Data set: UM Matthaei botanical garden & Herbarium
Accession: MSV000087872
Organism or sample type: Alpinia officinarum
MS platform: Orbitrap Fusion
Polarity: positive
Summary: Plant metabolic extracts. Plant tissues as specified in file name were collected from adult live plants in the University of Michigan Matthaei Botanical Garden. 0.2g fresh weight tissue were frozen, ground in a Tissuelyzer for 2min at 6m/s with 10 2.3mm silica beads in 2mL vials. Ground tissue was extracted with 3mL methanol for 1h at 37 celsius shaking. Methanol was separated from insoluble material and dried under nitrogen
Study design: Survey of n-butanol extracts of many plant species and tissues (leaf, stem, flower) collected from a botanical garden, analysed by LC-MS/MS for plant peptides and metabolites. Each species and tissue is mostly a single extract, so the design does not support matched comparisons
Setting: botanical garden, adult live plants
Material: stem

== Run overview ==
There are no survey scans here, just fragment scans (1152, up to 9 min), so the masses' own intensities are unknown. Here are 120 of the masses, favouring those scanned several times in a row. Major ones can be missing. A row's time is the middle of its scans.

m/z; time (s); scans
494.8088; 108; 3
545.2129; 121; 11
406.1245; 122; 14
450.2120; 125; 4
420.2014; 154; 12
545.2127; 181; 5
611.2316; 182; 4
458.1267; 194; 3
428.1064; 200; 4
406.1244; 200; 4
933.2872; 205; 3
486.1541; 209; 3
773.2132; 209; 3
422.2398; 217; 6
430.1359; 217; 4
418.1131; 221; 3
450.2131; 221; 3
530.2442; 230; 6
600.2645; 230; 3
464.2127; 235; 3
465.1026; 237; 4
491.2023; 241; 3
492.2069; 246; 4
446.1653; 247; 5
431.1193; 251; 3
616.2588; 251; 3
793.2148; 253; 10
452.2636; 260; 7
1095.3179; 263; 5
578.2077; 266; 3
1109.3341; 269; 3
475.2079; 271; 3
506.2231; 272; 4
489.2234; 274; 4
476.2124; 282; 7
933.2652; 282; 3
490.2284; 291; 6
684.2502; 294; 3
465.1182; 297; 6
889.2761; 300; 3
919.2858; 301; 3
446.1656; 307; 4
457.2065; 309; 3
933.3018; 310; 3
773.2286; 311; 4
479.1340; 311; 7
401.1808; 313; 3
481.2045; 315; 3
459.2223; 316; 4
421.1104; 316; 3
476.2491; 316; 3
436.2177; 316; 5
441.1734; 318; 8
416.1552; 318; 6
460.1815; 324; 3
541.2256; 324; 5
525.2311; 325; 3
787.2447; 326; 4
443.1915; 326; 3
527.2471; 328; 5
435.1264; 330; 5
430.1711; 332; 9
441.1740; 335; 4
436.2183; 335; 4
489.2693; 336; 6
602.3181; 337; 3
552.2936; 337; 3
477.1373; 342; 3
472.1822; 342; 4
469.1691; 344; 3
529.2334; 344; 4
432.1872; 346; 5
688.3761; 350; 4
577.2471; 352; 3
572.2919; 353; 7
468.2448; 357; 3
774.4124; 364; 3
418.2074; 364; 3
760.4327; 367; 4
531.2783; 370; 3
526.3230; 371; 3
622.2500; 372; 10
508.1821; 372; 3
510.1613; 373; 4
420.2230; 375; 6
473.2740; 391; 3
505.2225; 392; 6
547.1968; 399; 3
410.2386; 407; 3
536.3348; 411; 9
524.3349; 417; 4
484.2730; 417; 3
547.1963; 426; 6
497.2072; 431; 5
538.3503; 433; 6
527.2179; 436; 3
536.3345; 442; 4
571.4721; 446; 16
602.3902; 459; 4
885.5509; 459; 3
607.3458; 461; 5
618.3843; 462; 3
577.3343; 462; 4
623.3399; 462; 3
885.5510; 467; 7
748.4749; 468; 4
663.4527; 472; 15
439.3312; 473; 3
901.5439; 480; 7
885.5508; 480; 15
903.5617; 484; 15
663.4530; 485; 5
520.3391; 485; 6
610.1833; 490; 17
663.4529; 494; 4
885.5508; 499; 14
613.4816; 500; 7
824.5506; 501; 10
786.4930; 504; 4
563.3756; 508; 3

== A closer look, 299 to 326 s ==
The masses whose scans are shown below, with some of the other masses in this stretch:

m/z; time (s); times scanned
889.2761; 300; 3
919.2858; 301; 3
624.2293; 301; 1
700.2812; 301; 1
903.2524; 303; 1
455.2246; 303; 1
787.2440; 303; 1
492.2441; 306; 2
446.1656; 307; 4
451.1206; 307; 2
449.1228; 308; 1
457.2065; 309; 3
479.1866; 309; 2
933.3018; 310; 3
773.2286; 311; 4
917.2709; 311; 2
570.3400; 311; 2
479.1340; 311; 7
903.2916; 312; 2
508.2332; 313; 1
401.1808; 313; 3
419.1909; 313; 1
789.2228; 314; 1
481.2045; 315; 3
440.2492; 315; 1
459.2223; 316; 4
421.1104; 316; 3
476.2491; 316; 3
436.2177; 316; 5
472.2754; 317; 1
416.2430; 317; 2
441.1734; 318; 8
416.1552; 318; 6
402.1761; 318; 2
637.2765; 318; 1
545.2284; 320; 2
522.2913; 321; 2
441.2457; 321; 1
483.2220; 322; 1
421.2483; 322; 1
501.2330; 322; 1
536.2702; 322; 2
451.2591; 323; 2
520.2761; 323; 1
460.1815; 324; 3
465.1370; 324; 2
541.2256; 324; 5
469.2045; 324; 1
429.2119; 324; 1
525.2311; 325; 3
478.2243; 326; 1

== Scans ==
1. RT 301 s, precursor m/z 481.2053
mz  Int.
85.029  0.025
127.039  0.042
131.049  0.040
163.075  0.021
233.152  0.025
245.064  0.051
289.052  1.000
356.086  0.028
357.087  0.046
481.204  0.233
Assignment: Ion C22H34NaO10+, likely [M+Na]+ of C22H34O10; structure open.
Fragment ions:
- m/z 127.039 C6H7O3+
- m/z 245.064 C8H14NaO7+
- m/z 289.052 C9H14NaO9+
- m/z 481.204 C22H34NaO10+ precursor

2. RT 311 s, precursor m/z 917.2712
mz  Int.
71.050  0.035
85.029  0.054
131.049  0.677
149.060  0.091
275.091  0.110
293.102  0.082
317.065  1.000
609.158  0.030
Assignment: The ion is C43H49O22+. Class: Flavonoids.
Fragment ions:
- m/z 85.029 C4H5O2+
- m/z 131.049 C9H7O+
- m/z 149.060 C9H9O2+
- m/z 275.091 C15H15O5+
- m/z 293.102 C15H17O6+
- m/z 317.065 C16H13O7+

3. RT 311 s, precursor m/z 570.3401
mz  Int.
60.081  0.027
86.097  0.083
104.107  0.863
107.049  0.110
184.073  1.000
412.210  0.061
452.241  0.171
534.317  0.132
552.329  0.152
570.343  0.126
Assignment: A weak lead: LPC 18:1;O3, C26H52NO10P, [M+H]+.
Fragment ions:
- m/z 86.097 C5H12N+
- m/z 104.107 C5H14NO+
- m/z 107.049 C7H7O+
- m/z 184.073 C5H15NO4P+
- m/z 412.210 C17H35NO8P+
- m/z 452.241 C20H39NO8P+
- m/z 534.317 C26H49NO8P+
- m/z 552.329 C26H51NO9P+
- m/z 570.343 C26H53NO10P+ precursor

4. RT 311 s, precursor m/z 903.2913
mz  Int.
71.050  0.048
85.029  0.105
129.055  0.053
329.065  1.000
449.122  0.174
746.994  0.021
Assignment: Low-mass fragments fit 129.055 C6H9O3+, 85.029 C4H5O2+. No formula scored well. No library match.

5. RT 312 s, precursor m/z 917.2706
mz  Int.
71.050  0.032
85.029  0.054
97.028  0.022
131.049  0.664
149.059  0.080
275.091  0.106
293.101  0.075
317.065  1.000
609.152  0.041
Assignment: The ion is C43H49O22+. Class: Flavonoids.
Fragment ions:
- m/z 85.029 C4H5O2+
- m/z 131.049 C9H7O+
- m/z 149.059 C9H9O2+
- m/z 275.091 C15H15O5+
- m/z 293.101 C15H17O6+
- m/z 317.065 C16H13O7+
- m/z 609.152 C20H33O21+

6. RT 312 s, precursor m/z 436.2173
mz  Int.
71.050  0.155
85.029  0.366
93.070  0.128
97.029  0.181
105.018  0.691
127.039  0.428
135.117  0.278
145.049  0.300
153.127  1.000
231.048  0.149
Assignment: Ion C19H34NO10+, likely [M+NH4]+ of C19H30O10; structure open.
Fragment ions:
- m/z 71.050 C4H7O+
- m/z 85.029 C4H5O2+
- m/z 93.070 C7H9+
- m/z 97.029 C5H5O2+
- m/z 105.018 C3H5O4+
- m/z 127.039 C6H7O3+
- m/z 135.117 C10H15+
- m/z 145.049 C6H9O4+
- m/z 153.127 C10H17O+

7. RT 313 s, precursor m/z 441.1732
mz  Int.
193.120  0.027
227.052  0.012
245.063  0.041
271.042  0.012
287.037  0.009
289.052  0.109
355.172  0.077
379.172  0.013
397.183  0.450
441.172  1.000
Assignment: Appears at about the same time as scan 6, and the two masses fit one molecule, C19H30O10, as [M+NH4]+ there and [M+Na]+ here. The ion is then C19H30NaO10+.
Fragment ions:
- m/z 193.120 C10H18NaO2+
- m/z 245.063 C8H14NaO7+
- m/z 289.052 C9H14NaO9+
- m/z 355.172 C16H28NaO7+
- m/z 397.183 C18H30NaO8+
- m/z 441.172 C19H30NaO10+ precursor

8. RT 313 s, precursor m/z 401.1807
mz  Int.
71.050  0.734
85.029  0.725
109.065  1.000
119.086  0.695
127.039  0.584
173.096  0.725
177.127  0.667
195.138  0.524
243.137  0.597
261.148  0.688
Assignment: The ion is C19H29O9+. Another ion of the same compound would help confirm this.
Fragment ions:
- m/z 71.050 C4H7O+
- m/z 85.029 C4H5O2+
- m/z 109.065 C7H9O+
- m/z 119.086 C9H11+
- m/z 127.039 C6H7O3+
- m/z 173.096 C12H13O+
- m/z 177.127 C12H17O+
- m/z 195.138 C12H19O2+
- m/z 243.137 C16H19O2+
- m/z 261.148 C16H21O3+

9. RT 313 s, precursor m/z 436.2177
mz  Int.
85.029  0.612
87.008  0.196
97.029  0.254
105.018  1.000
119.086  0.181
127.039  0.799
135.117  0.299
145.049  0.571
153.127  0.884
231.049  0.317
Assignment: Ion C19H34NO10+, likely [M+NH4]+ of C19H30O10; structure open.
Fragment ions:
- m/z 85.029 C4H5O2+
- m/z 87.008 C3H3O3+
- m/z 97.029 C5H5O2+
- m/z 105.018 C3H5O4+
- m/z 119.086 C9H11+
- m/z 127.039 C6H7O3+
- m/z 135.117 C10H15+
- m/z 145.049 C6H9O4+
- m/z 153.127 C10H17O+
- m/z 231.049 C9H11O7+

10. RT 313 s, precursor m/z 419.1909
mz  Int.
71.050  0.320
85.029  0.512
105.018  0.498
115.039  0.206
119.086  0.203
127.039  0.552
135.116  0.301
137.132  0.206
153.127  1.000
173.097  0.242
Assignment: Appears at about the same time as scan 6, and together they fit one molecule, C19H30O10, as [M+NH4]+ there and [M+H]+ here. So this ion is probably C19H31O10+.
Fragment ions:
- m/z 71.050 C4H7O+
- m/z 85.029 C4H5O2+
- m/z 105.018 C3H5O4+
- m/z 115.039 C5H7O3+
- m/z 119.086 C9H11+
- m/z 127.039 C6H7O3+
- m/z 135.116 C10H15+
- m/z 137.132 C10H17+
- m/z 153.127 C10H17O+
- m/z 173.097 C12H13O+

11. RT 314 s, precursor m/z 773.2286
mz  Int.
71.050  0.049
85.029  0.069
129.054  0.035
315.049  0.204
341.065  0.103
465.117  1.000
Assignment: Ion C37H41O18+, likely [M+H]+ of C37H40O18; structure open.
Fragment ions:
- m/z 71.050 C4H7O+
- m/z 85.029 C4H5O2+
- m/z 315.049 C16H11O7+
- m/z 341.065 C18H13O7+
- m/z 465.117 C25H21O9+

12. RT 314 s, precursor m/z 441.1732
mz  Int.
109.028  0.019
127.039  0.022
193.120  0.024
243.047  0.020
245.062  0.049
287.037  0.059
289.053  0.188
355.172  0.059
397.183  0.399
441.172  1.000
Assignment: Elutes with scan 6, and together they fit one molecule, C19H30O10, as [M+NH4]+ there and [M+Na]+ here. So this ion is probably C19H30NaO10+.
Fragment ions:
- m/z 109.028 C6H5O2+
- m/z 127.039 C6H7O3+
- m/z 193.120 C10H18NaO2+
- m/z 243.047 C8H12NaO7+
- m/z 287.037 C9H12NaO9+
- m/z 289.053 C9H14NaO9+
- m/z 355.172 C16H28NaO7+
- m/z 397.183 C18H30NaO8+
- m/z 441.172 C19H30NaO10+ precursor

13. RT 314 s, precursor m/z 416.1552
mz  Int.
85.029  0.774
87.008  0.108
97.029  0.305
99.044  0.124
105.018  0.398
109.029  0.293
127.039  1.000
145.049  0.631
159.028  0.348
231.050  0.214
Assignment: Ion C18H26NO10+, likely [M+NH4]+ of C18H22O10; structure open.
Fragment ions:
- m/z 85.029 C4H5O2+
- m/z 87.008 C3H3O3+
- m/z 97.029 C5H5O2+
- m/z 99.044 C5H7O2+
- m/z 105.018 C3H5O4+
- m/z 109.029 C6H5O2+
- m/z 127.039 C6H7O3+
- m/z 145.049 C6H9O4+
- m/z 159.028 C6H7O5+
- m/z 231.050 C9H11O7+

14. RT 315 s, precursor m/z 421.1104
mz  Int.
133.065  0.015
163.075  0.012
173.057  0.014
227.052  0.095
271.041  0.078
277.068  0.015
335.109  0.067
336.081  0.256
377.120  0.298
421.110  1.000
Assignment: Appears at about the same time as scan 13, and the two masses fit one molecule, C18H22O10, as [M+NH4]+ there and [M+Na]+ here. The ion is then C18H22NaO10+.
Fragment ions:
- m/z 133.065 C9H9O+
- m/z 163.075 C10H11O2+
- m/z 173.057 C9H10NaO2+
- m/z 227.052 C8H12NaO6+
- m/z 277.068 C12H14NaO6+
- m/z 335.109 C15H20NaO7+
- m/z 336.081 C14H17NaO8+•
- m/z 377.120 C17H22NaO8+
- m/z 421.110 C18H22NaO10+ precursor

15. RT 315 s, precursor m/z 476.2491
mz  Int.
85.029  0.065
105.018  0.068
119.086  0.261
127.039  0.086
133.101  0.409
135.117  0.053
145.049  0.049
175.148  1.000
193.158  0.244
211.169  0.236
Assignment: This mass peaks at the same time as that of scan 1, and together they fit one molecule, C22H34O10, as [M+Na]+ there and [M+NH4]+ here. The ion is then C22H38NO10+.
Fragment ions:
- m/z 85.029 C4H5O2+
- m/z 105.018 C3H5O4+
- m/z 119.086 C9H11+
- m/z 127.039 C6H7O3+
- m/z 133.101 C10H13+
- m/z 135.117 C10H15+
- m/z 145.049 C6H9O4+
- m/z 175.148 C13H19+
- m/z 193.158 C13H21O+
- m/z 211.169 C13H23O2+
Structure candidates for C22H34O10 [M+NH4]+, most likely first:
- CC1=CC(=O)CC(C)(C)C1CCC(C)OC1OC(COC(=O)CC(=O)O)C(O)C(O)C1O (38%)
- CC(=O)CCC1=C(C)CC(OC2OC(COC(=O)CC(=O)O)C(O)C(O)C2O)CC1(C)C (in silico) (4%)
- other (58%)

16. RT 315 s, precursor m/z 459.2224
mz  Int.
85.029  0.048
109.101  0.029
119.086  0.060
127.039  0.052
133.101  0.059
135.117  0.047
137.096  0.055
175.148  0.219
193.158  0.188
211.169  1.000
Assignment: This mass peaks at the same time as that of scan 1, and together they fit one molecule, C22H34O10, as [M+Na]+ there and [M+H]+ here. So this ion is probably C22H35O10+.
Fragment ions:
- m/z 85.029 C4H5O2+
- m/z 119.086 C9H11+
- m/z 127.039 C6H7O3+
- m/z 133.101 C10H13+
- m/z 135.117 C10H15+
- m/z 137.096 C9H13O+
- m/z 175.148 C13H19+
- m/z 193.158 C13H21O+
- m/z 211.169 C13H23O2+

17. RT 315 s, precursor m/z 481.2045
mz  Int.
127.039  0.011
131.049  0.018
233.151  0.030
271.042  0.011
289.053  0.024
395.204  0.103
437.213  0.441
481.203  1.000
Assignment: Ion C22H34NaO10+, likely [M+Na]+ of C22H34O10; structure open.
Fragment ions:
- m/z 131.049 C9H7O+
- m/z 233.151 C13H22NaO2+
- m/z 289.053 C9H14NaO9+
- m/z 395.204 C19H32NaO7+
- m/z 437.213 C21H34NaO8+
- m/z 481.203 C22H34NaO10+ precursor
Structure candidates for C22H34O10 [M+Na]+, most likely first:
- CC1=CC(=O)CC(C)(C)C1CCC(C)OC1OC(COC(=O)CC(=O)O)C(O)C(O)C1O (35%)
- other (65%)

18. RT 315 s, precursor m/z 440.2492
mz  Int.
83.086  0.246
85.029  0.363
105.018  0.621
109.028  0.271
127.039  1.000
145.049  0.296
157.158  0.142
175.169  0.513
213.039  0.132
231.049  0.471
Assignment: Ion C19H38NO10+, likely [M+NH4]+ of C19H34O10; structure open.
Fragment ions:
- m/z 83.086 C6H11+
- m/z 85.029 C4H5O2+
- m/z 105.018 C3H5O4+
- m/z 109.028 C6H5O2+
- m/z 127.039 C6H7O3+
- m/z 145.049 C6H9O4+
- m/z 157.158 C10H21O+
- m/z 175.169 C10H23O2+
- m/z 213.039 C9H9O6+
- m/z 231.049 C9H11O7+

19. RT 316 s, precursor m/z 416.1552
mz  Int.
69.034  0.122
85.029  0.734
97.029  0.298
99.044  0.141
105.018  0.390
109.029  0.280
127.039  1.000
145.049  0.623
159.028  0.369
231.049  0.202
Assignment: Ion C18H26NO10+, likely [M+NH4]+ of C18H22O10; structure open.
Fragment ions:
- m/z 69.034 C4H5O+
- m/z 85.029 C4H5O2+
- m/z 97.029 C5H5O2+
- m/z 99.044 C5H7O2+
- m/z 105.018 C3H5O4+
- m/z 109.029 C6H5O2+
- m/z 127.039 C6H7O3+
- m/z 145.049 C6H9O4+
- m/z 159.028 C6H7O5+
- m/z 231.049 C9H11O7+

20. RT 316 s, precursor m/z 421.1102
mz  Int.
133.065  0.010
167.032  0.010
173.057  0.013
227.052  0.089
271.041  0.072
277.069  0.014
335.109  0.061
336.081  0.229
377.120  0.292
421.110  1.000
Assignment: Elutes with scan 13, and together they fit one molecule, C18H22O10, as [M+NH4]+ there and [M+Na]+ here. So this ion is probably C18H22NaO10+.
Fragment ions:
- m/z 173.057 C9H10NaO2+
- m/z 227.052 C8H12NaO6+
- m/z 271.041 C9H12NaO8+
- m/z 277.069 C12H14NaO6+
- m/z 335.109 C15H20NaO7+
- m/z 336.081 C14H17NaO8+•
- m/z 377.120 C17H22NaO8+
- m/z 421.110 C18H22NaO10+ precursor

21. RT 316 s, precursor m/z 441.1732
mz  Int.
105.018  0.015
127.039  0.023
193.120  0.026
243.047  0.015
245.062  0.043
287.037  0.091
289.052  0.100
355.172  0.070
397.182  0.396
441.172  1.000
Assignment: Comes out with scan 6, and the two masses fit one molecule, C19H30O10, as [M+NH4]+ there and [M+Na]+ here. So this ion is probably C19H30NaO10+.
Fragment ions:
- m/z 127.039 C6H7O3+
- m/z 193.120 C10H18NaO2+
- m/z 245.062 C8H14NaO7+
- m/z 287.037 C9H12NaO9+
- m/z 289.052 C9H14NaO9+
- m/z 355.172 C16H28NaO7+
- m/z 397.182 C18H30NaO8+
- m/z 441.172 C19H30NaO10+ precursor
Structure candidates for C19H30O10 [M+Na]+, most likely first:
- CC(C)C1=CC(OC2OC(COC(=O)CC(=O)O)C(O)C(O)C2O)C(C)(O)CC1 (9%)
- C=CC(C)(O)CCC=C(C)COC1OC(COC(=O)CC(=O)O)C(O)C(O)C1O (in silico) (4%)
- other (87%)

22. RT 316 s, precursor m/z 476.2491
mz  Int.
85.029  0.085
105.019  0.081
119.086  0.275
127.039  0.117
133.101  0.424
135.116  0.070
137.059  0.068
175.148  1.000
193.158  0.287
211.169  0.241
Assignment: This mass peaks at the same time as that of scan 1, and the two masses fit one molecule, C22H34O10, as [M+Na]+ there and [M+NH4]+ here. So this ion is probably C22H38NO10+.
Fragment ions:
- m/z 85.029 C4H5O2+
- m/z 105.019 C3H5O4+
- m/z 119.086 C9H11+
- m/z 127.039 C6H7O3+
- m/z 133.101 C10H13+
- m/z 135.116 C10H15+
- m/z 137.059 C8H9O2+
- m/z 175.148 C13H19+
- m/z 193.158 C13H21O+
- m/z 211.169 C13H23O2+
Structure candidates for C22H34O10 [M+NH4]+, most likely first:
- CC1=CC(=O)CC(C)(C)C1CCC(C)OC1OC(COC(=O)CC(=O)O)C(O)C(O)C1O (38%)
- CC(=O)CCC1=C(C)CC(OC2OC(COC(=O)CC(=O)O)C(O)C(O)C2O)CC1(C)C (in silico) (4%)
- other (58%)

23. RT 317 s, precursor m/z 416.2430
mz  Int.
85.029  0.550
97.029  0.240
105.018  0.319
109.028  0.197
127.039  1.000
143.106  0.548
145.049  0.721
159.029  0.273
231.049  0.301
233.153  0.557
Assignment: Ion C24H34NO5+, likely [M+H]+ of C24H33NO5; structure open.
Fragment ions:
- m/z 85.029 C4H5O2+
- m/z 97.029 C5H5O2+
- m/z 105.018 C3H5O4+
- m/z 109.028 C6H5O2+
- m/z 127.039 C6H7O3+
- m/z 143.106 C8H15O2+
- m/z 145.049 C6H9O4+
- m/z 159.029 C6H7O5+
- m/z 233.153 C15H21O2+
Structure candidates for C24H33NO5 [M+H]+, most likely first:
- CC(C)(O)C1CCC(C)(C2CC=C(C(=O)NC(Cc3ccccc3)C(=O)O)CC2)O1 (in silico) (10%)
- other (90%)

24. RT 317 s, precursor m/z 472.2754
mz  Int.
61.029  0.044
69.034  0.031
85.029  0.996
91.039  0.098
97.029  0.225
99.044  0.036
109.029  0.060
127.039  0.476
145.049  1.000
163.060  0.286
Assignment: Ion C20H42NO11+, likely [M+NH4]+ of C20H38O11; structure open. Class: Fatty Acyls.
Fragment ions:
- m/z 61.029 C2H5O2+
- m/z 85.029 C4H5O2+
- m/z 91.039 C3H7O3+
- m/z 97.029 C5H5O2+
- m/z 109.029 C6H5O2+
- m/z 127.039 C6H7O3+
- m/z 145.049 C6H9O4+
- m/z 163.060 C6H11O5+
Structure candidates for C20H38O11 [M+NH4]+, most likely first:
- CCCCCCCCOC1OC(CO)C(OC2OC(CO)C(O)C(O)C2O)C(O)C1O (18%)
- other (82%)

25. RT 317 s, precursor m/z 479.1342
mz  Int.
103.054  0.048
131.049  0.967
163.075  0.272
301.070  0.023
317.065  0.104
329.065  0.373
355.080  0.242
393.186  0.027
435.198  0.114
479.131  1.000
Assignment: Candidate ion formulas, none certain: C26H23O9+, score 0.25. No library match.

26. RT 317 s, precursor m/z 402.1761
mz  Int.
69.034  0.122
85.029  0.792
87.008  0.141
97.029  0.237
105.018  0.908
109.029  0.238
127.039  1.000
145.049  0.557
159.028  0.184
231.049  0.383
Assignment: Ion C18H28NO9+, likely [M+NH4]+ of C18H24O9; structure open.
Fragment ions:
- m/z 69.034 C4H5O+
- m/z 85.029 C4H5O2+
- m/z 87.008 C3H3O3+
- m/z 97.029 C5H5O2+
- m/z 105.018 C3H5O4+
- m/z 109.029 C6H5O2+
- m/z 127.039 C6H7O3+
- m/z 145.049 C6H9O4+
- m/z 159.028 C6H7O5+
- m/z 231.049 C9H11O7+
Structure candidates for C18H24O9 [M+NH4]+, most likely first:
- O=C(O)CC(=O)OCC1OC(OCCCc2ccccc2)C(O)C(O)C1O (in silico) (18%)
- other (82%)

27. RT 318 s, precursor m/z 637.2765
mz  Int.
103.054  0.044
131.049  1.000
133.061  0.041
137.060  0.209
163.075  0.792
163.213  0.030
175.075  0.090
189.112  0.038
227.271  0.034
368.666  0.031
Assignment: Candidate ion formulas, none certain: C39H41O8+, score 0.08. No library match.

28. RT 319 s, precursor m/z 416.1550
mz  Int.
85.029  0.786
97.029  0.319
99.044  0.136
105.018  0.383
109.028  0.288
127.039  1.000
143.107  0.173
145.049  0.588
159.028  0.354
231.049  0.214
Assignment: Ion C18H26NO10+, likely [M+NH4]+ of C18H22O10; structure open.
Fragment ions:
- m/z 85.029 C4H5O2+
- m/z 97.029 C5H5O2+
- m/z 99.044 C5H7O2+
- m/z 105.018 C3H5O4+
- m/z 109.028 C6H5O2+
- m/z 127.039 C6H7O3+
- m/z 143.107 C8H15O2+
- m/z 145.049 C6H9O4+
- m/z 159.028 C6H7O5+
- m/z 231.049 C9H11O7+

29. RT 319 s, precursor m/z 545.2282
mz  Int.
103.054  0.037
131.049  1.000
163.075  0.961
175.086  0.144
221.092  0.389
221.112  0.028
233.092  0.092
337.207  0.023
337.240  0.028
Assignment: Candidate ion formulas, none certain: C31H33N2O7+, score 0.20. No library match.

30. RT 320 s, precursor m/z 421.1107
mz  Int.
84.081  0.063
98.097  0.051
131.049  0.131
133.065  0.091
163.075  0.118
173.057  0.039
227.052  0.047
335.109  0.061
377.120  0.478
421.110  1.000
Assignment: Comes out with scan 13, and the two masses fit one molecule, C18H22O10, as [M+NH4]+ there and [M+Na]+ here. Without that clue: Low-mass fragments fit 98.097 C6H12N+, 84.081 C5H10N+. No formula scored well. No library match.

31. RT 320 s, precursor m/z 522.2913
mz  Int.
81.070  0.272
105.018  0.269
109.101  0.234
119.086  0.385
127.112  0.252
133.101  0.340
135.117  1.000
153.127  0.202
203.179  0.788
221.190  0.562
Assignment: Ion C24H44NO11+, likely [M+NH4]+ of C24H40O11; structure open.
Fragment ions:
- m/z 81.070 C6H9+
- m/z 105.018 C3H5O4+
- m/z 109.101 C8H13+
- m/z 119.086 C9H11+
- m/z 127.112 C8H15O+
- m/z 133.101 C10H13+
- m/z 135.117 C10H15+
- m/z 153.127 C10H17O+
- m/z 203.179 C15H23+
- m/z 221.190 C15H25O+

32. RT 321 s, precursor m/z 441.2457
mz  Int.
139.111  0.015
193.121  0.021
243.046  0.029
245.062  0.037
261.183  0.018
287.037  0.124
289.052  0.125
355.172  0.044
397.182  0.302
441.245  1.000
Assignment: Ion C21H38NaO8+, likely [M+Na]+ of C21H38O8; structure open.
Fragment ions:
- m/z 139.111 C9H15O+
- m/z 193.121 C10H18NaO2+
- m/z 245.062 C8H14NaO7+
- m/z 261.183 C15H26NaO2+
- m/z 355.172 C16H28NaO7+
- m/z 397.182 C18H30NaO8+
- m/z 441.245 C21H38NaO8+ precursor

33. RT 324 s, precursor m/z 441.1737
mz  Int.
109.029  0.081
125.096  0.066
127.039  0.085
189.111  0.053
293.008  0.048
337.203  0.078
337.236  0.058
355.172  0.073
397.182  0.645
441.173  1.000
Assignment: Elutes with scan 6, and together they fit one molecule, C19H30O10, as [M+NH4]+ there and [M+Na]+ here. The ion is then C19H30NaO10+.
Fragment ions:
- m/z 109.029 C6H5O2+
- m/z 125.096 C8H13O+
- m/z 127.039 C6H7O3+
- m/z 189.111 C9H17O4+
- m/z 355.172 C16H28NaO7+
- m/z 397.182 C18H30NaO8+
- m/z 441.173 C19H30NaO10+ precursor
Structure candidates for C19H30O10 [M+Na]+, most likely first:
- CC(C)C1=CC(OC2OC(COC(=O)CC(=O)O)C(O)C(O)C2O)C(C)(O)CC1 (14%)
- C=CC(C)(O)CCC=C(C)COC1OC(COC(=O)CC(=O)O)C(O)C(O)C1O (in silico) (4%)
- other (82%)

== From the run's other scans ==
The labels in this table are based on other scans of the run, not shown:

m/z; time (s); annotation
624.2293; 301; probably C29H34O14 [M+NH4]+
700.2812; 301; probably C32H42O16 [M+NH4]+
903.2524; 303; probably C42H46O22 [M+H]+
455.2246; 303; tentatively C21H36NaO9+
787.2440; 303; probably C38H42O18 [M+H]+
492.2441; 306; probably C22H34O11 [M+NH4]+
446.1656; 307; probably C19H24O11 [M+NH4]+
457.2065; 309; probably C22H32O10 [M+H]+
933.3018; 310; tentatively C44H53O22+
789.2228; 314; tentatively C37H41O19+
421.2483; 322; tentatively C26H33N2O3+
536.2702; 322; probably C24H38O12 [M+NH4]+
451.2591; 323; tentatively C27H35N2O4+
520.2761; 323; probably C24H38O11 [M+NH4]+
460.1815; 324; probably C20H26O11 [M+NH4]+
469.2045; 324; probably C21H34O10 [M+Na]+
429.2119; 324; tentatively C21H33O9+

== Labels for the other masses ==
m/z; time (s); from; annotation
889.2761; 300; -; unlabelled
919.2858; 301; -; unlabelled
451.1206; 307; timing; probably [M+Na]+ of the molecule that gives 446.1656 (C19H24O11)
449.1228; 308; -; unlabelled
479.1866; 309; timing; probably [M+Na]+ of the molecule that gives 457.2065 (C22H32O10)
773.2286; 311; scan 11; probably C37H40O18 [M+H]+
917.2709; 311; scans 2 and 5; C43H49O22+
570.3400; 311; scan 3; tentatively LPC 18:1;O3, C26H52NO10P [M+H]+
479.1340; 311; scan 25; unlabelled
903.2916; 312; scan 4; unlabelled
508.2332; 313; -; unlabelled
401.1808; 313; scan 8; probably C19H29O9+
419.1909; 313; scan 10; probably C19H30O10 [M+H]+
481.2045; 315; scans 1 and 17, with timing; probably [M+Na]+ of the molecule that gives 476.2491 (C22H34O10)
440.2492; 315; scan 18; probably C19H34O10 [M+NH4]+
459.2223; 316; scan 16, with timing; probably [M+H]+ of the molecule that gives 476.2491 (C22H34O10)
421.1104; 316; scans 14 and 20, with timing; probably [M+Na]+ of the molecule that gives 416.1552 (C18H22O10)
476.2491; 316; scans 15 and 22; probably C22H34O10 [M+NH4]+
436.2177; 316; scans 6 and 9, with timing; probably [M+NH4]+ of the molecule that gives 419.1909 (C19H30O10)
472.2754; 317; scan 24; probably C20H38O11 [M+NH4]+
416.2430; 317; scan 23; probably C24H33NO5 [M+H]+
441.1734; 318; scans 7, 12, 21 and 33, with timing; probably [M+Na]+ of the molecule that gives 419.1909 (C19H30O10)
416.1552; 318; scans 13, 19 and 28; probably C18H22O10 [M+NH4]+
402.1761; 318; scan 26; probably C18H24O9 [M+NH4]+
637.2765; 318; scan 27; unlabelled
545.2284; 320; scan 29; unlabelled
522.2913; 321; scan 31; probably C24H40O11 [M+NH4]+
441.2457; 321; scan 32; probably C21H38O8 [M+Na]+
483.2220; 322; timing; probably [M+H-2H2O]+ of the molecule that gives 536.2702 (C24H38O12)
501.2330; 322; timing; probably [M+H-H2O]+ of the molecule that gives 536.2702 (C24H38O12)
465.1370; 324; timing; probably [M+Na]+ of the molecule that gives 460.1815 (C20H26O11)
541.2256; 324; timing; probably [M+Na]+ of the molecule that gives 536.2702 (C24H38O12)
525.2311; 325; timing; probably [M+Na]+ of the molecule that gives 520.2761 (C24H38O11)
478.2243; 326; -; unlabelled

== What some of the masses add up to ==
- At 307 s, 2 masses probably come from one molecule, C19H24O11: 446.1656 [M+NH4]+ and 451.1206 [M+Na]+.
- At 309 s, 2 masses probably come from one molecule, C22H32O10: 457.2065 [M+H]+ and 479.1866 [M+Na]+.
- At 313 s, 3 masses probably come from one molecule, C19H30O10: 419.1909 [M+H]+, 441.1734 [M+Na]+ and 436.2177 [M+NH4]+.
- At 316 s, 3 masses probably come from one molecule, C22H34O10: 476.2491 [M+NH4]+, 459.2223 [M+H]+ and 481.2045 [M+Na]+.
- At 318 s, 2 masses probably come from one molecule, C18H22O10: 416.1552 [M+NH4]+ and 421.1104 [M+Na]+.
- At 322 s, 4 masses probably come from one molecule, C24H38O12: 536.2702 [M+NH4]+, 541.2256 [M+Na]+, 501.2330 [M+H-H2O]+ and 483.2220 [M+H-2H2O]+.
- At 323 s, 2 masses probably come from one molecule, C24H38O11: 520.2761 [M+NH4]+ and 525.2311 [M+Na]+.
- At 324 s, 2 masses probably come from one molecule, C20H26O11: 460.1815 [M+NH4]+ and 465.1370 [M+Na]+.